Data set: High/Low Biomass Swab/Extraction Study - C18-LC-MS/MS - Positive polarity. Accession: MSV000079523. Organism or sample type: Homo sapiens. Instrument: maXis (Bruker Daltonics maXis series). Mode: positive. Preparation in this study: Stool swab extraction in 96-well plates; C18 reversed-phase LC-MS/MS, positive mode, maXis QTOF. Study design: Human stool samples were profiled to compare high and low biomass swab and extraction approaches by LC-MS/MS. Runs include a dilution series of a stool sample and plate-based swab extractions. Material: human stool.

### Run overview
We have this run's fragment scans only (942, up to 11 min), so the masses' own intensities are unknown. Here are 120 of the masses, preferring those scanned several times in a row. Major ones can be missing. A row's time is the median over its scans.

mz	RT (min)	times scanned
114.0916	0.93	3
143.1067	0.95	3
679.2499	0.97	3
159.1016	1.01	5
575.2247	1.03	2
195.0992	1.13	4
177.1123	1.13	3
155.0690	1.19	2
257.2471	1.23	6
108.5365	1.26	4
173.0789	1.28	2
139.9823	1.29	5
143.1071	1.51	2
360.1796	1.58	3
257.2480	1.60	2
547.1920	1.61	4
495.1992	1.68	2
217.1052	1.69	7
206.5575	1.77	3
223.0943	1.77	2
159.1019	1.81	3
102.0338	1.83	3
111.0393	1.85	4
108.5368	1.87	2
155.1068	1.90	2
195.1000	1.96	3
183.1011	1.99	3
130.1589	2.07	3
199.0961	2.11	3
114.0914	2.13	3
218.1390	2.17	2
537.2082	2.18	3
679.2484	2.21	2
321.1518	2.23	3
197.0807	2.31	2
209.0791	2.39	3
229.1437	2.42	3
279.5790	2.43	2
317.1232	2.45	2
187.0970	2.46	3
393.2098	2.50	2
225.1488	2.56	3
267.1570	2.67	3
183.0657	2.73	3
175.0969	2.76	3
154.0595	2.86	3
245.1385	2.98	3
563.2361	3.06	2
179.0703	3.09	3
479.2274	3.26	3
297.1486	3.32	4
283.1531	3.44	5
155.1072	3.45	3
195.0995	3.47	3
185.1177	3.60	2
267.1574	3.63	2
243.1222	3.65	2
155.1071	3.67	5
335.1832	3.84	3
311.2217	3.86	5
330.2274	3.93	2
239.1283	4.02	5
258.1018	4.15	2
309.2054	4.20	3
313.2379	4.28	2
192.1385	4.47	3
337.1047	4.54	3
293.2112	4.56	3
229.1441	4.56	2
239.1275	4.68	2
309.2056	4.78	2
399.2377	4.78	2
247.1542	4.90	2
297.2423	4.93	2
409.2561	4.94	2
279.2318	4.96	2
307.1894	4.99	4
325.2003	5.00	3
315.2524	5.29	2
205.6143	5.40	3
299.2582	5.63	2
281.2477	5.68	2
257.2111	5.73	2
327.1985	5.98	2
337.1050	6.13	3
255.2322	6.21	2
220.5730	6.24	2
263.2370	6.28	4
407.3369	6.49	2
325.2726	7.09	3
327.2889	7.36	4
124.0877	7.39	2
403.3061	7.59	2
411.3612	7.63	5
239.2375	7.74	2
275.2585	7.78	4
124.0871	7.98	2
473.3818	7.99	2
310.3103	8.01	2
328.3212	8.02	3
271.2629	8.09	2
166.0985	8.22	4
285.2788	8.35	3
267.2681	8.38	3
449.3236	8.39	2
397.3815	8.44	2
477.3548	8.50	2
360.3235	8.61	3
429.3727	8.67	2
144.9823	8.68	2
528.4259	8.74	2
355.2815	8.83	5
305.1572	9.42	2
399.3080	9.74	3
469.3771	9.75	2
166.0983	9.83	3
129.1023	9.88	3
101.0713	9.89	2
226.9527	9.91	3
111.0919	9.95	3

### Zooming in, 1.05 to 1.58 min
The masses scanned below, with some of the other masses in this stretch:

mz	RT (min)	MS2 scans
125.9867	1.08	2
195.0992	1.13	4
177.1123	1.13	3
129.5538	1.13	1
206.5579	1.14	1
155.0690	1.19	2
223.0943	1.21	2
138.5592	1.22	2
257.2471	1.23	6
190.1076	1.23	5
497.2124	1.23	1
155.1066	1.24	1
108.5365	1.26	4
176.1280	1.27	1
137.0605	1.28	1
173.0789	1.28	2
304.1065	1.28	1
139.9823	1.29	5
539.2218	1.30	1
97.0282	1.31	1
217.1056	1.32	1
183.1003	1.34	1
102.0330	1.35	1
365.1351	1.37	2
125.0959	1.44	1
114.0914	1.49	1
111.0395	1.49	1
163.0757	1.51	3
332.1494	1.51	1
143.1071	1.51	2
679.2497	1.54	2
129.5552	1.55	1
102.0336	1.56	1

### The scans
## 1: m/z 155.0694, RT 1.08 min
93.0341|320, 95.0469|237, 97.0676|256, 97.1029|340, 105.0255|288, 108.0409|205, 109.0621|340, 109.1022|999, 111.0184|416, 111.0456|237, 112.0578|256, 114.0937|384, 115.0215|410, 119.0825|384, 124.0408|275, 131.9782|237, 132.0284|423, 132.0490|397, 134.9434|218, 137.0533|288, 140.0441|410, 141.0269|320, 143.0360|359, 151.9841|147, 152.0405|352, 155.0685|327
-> Best ion formula, uncertain: C8H11O3+. This scan alone may not settle the call. Some main peaks are unassigned, so the spectrum may be mixed.

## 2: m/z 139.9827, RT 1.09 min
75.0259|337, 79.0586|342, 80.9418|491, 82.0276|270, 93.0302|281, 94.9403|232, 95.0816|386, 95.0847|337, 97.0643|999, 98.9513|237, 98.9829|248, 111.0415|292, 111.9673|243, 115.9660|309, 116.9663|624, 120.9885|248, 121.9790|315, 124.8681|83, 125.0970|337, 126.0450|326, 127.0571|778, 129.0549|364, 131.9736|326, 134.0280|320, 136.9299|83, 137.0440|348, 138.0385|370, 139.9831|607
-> Reads as inorganic or metal-containing ion. This scan alone may not settle the call.

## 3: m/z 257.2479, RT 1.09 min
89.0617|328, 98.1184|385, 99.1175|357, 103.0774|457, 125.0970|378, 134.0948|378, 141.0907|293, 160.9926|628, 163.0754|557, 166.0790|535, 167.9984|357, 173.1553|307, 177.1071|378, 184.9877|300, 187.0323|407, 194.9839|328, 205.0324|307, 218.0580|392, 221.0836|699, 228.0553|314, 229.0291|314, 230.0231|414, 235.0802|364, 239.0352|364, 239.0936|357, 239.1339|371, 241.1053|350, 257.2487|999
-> Best ion formula, uncertain: C16H33O2+. Some main peaks are unassigned, so the spectrum may be mixed.

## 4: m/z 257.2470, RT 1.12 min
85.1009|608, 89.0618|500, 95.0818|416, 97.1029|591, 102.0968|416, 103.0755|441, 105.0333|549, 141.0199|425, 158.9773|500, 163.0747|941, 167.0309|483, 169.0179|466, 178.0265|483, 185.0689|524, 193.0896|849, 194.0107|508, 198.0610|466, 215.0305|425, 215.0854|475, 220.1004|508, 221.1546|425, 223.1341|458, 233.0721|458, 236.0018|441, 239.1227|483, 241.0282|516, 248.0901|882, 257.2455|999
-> Best ion formula, uncertain: C16H33O2+. This scan alone may not settle the call. Some main peaks are unassigned, so the spectrum may be mixed.

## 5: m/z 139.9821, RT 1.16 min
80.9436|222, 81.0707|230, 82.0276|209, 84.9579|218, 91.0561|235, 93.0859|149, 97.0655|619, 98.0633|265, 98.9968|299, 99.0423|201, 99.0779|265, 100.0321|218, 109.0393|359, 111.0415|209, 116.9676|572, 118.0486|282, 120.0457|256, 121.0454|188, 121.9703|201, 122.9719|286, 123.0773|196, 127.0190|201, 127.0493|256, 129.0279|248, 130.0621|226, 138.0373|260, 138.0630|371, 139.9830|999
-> Reads as inorganic or metal-containing ion. This scan alone may not settle the call.

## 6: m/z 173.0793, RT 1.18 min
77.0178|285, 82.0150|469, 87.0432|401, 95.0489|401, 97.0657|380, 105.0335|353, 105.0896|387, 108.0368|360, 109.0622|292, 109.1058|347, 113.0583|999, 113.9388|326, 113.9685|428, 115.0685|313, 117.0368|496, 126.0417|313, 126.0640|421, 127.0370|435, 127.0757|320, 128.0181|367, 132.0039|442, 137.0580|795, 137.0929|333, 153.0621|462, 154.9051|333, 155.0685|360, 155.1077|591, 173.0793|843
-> Best ion formula, uncertain: C8H13O4+. The call may need more than this one scan. Some main peaks are unassigned, so the spectrum may be mixed.

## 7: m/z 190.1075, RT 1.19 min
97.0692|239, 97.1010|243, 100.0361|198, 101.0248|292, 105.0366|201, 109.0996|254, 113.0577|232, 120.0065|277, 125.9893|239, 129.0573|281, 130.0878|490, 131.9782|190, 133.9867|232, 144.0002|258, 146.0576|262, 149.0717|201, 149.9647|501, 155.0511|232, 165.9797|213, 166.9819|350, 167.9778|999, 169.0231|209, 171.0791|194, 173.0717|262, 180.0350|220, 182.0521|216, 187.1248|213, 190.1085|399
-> Best ion formula, uncertain: C8H16NO4+. This scan alone may not settle the call. Some main peaks are unassigned, so the spectrum may be mixed.

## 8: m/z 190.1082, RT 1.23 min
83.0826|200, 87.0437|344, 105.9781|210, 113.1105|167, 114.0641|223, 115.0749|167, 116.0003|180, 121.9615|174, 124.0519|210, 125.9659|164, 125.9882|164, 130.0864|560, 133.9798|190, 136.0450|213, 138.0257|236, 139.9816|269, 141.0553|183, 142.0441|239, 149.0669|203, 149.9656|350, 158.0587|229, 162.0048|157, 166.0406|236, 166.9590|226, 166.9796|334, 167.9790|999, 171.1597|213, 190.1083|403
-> Best ion formula, uncertain: C8H16NO4+. Some main peaks are unassigned, so the spectrum may be mixed.

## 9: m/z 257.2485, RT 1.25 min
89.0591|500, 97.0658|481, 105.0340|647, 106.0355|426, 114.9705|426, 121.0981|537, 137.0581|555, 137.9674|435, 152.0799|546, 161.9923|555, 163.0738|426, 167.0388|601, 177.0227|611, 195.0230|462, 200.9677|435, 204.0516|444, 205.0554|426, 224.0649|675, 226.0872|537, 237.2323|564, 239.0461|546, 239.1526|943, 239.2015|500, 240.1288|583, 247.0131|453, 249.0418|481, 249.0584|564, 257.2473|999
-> Best ion formula, uncertain: C16H33O2+. This scan alone may not settle the call. Some main peaks are unassigned, so the spectrum may be mixed.

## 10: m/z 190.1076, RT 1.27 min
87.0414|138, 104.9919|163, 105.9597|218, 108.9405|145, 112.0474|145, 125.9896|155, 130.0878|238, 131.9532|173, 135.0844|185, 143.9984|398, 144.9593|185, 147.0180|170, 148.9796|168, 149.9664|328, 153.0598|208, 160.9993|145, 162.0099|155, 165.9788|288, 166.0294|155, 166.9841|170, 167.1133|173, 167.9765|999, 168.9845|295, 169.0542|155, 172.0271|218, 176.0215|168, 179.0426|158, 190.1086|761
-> Best ion formula, uncertain: C8H16NO4+. This scan alone may not settle the call. Some main peaks are unassigned, so the spectrum may be mixed.

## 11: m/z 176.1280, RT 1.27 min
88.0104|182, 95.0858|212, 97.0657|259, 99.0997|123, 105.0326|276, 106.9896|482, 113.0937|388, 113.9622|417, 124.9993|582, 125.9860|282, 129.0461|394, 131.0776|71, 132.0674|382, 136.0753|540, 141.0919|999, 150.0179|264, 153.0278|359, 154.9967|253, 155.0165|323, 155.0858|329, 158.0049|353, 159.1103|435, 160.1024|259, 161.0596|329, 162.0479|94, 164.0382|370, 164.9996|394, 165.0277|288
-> Best ion formula, uncertain: C8H18NO3+. Some main peaks are unassigned, so the spectrum may be mixed.

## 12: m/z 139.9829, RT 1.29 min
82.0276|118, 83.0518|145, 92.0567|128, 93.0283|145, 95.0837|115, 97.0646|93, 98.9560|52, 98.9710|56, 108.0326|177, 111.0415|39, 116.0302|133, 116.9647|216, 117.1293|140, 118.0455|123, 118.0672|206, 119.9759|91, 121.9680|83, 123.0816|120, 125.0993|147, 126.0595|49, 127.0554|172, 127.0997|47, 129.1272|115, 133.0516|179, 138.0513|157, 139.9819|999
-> Reads as inorganic or metal-containing ion. This scan alone may not settle the call.

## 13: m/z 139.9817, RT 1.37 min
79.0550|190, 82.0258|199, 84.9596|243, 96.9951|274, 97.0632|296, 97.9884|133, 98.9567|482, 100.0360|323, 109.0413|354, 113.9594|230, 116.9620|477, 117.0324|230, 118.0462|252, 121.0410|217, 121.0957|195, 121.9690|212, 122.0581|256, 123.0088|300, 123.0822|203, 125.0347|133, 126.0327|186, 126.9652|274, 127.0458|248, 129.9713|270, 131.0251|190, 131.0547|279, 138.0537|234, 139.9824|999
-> No formula scored well. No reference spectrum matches.

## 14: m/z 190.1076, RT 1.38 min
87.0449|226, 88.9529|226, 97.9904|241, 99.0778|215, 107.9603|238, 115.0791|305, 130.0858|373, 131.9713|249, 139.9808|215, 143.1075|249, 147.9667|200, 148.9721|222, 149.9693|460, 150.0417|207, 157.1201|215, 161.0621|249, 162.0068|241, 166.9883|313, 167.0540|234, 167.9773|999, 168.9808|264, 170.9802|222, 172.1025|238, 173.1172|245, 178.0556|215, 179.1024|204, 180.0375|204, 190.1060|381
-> Best ion formula, uncertain: C8H16NO4+. Some main peaks are unassigned, so the spectrum may be mixed.

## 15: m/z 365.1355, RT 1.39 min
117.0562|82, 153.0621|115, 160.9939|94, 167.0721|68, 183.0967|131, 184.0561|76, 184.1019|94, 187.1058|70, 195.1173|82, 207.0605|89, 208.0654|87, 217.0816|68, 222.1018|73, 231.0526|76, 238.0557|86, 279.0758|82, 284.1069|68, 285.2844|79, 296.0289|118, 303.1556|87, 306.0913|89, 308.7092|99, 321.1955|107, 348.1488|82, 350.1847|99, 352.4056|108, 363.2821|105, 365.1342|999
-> Ion formula C20H22NaO5+; adduct and structure open. This ion alone may not settle the call.

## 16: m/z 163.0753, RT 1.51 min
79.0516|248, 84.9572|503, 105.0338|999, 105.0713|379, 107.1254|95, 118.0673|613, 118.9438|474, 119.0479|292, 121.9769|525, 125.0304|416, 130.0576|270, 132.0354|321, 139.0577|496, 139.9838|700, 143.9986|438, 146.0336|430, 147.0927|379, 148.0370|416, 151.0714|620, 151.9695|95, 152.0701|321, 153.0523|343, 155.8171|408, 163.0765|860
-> Best ion formula, uncertain: C10H11O2+. Possibly formed in the source. Some main peaks are unassigned, so the spectrum may be mixed.

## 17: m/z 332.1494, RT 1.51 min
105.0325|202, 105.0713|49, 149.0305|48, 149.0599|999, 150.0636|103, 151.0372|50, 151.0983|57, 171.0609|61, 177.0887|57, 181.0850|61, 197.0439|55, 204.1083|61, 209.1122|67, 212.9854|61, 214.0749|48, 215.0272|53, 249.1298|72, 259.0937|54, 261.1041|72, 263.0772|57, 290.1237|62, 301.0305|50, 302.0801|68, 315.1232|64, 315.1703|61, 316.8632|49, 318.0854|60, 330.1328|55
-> Ion formula C18H22NO5+; adduct and structure open.
Assigned peaks: 315.1232: C18H19O5+; 197.0439: C9H9O5+; 181.0850: C10H13O3+; 149.0599: C9H9O2+; 105.0713: C8H9+; 105.0325: C7H5O+

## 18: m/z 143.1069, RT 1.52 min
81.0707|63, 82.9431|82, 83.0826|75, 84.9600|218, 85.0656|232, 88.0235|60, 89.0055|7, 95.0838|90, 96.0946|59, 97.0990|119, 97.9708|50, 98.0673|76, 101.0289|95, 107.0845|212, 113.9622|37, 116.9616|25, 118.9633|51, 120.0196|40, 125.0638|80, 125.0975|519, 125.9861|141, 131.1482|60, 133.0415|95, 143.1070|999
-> Ion formula C8H15O2+; adduct and structure open.

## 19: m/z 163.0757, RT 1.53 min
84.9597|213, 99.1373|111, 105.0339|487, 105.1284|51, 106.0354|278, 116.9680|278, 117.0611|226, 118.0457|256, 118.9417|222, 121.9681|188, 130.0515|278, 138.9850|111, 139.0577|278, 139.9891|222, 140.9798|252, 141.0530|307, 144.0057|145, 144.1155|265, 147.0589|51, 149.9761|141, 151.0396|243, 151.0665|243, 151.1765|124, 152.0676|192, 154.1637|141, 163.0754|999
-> Best ion formula, uncertain: C10H11O2+. Some main peaks are unassigned, so the spectrum may be mixed.

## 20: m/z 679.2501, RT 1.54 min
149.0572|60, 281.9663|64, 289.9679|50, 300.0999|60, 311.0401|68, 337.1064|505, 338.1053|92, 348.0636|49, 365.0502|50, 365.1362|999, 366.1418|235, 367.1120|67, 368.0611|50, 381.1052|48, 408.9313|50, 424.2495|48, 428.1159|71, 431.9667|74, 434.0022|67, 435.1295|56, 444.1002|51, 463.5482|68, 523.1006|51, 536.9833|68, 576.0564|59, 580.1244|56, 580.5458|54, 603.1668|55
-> No formula scored well. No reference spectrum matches.

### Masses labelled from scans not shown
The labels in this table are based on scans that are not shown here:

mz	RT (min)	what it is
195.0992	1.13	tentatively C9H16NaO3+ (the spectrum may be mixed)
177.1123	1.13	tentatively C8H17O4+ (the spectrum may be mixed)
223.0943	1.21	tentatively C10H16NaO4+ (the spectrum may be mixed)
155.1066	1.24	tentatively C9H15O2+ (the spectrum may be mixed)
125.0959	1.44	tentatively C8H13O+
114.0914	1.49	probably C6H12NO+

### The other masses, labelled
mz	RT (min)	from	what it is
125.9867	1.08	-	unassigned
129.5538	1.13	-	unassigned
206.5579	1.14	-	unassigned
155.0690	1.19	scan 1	tentatively C8H11O3+ (the spectrum may be mixed)
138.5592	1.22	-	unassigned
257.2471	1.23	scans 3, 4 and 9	tentatively C16H33O2+ (the spectrum may be mixed)
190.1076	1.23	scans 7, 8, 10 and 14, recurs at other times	tentatively C8H16NO4+ (the spectrum may be mixed) (perhaps background, or a peak's tail)
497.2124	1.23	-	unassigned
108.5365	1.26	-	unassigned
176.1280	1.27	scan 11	tentatively C8H18NO3+ (the spectrum may be mixed)
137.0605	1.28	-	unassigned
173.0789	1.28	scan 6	tentatively C8H13O4+ (the spectrum may be mixed)
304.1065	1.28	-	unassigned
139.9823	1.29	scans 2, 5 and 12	probably an inorganic or metal-containing ion
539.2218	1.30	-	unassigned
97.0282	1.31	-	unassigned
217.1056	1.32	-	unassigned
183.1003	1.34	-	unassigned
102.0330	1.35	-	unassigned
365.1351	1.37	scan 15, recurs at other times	probably C20H22NaO5+ (perhaps background, or a peak's tail)
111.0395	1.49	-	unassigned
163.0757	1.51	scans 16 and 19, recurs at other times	tentatively C10H11O2+ (the spectrum may be mixed) (perhaps background, or a peak's tail)
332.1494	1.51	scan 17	C18H22NO5+
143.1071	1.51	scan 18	probably C8H15O2+
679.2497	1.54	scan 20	unassigned
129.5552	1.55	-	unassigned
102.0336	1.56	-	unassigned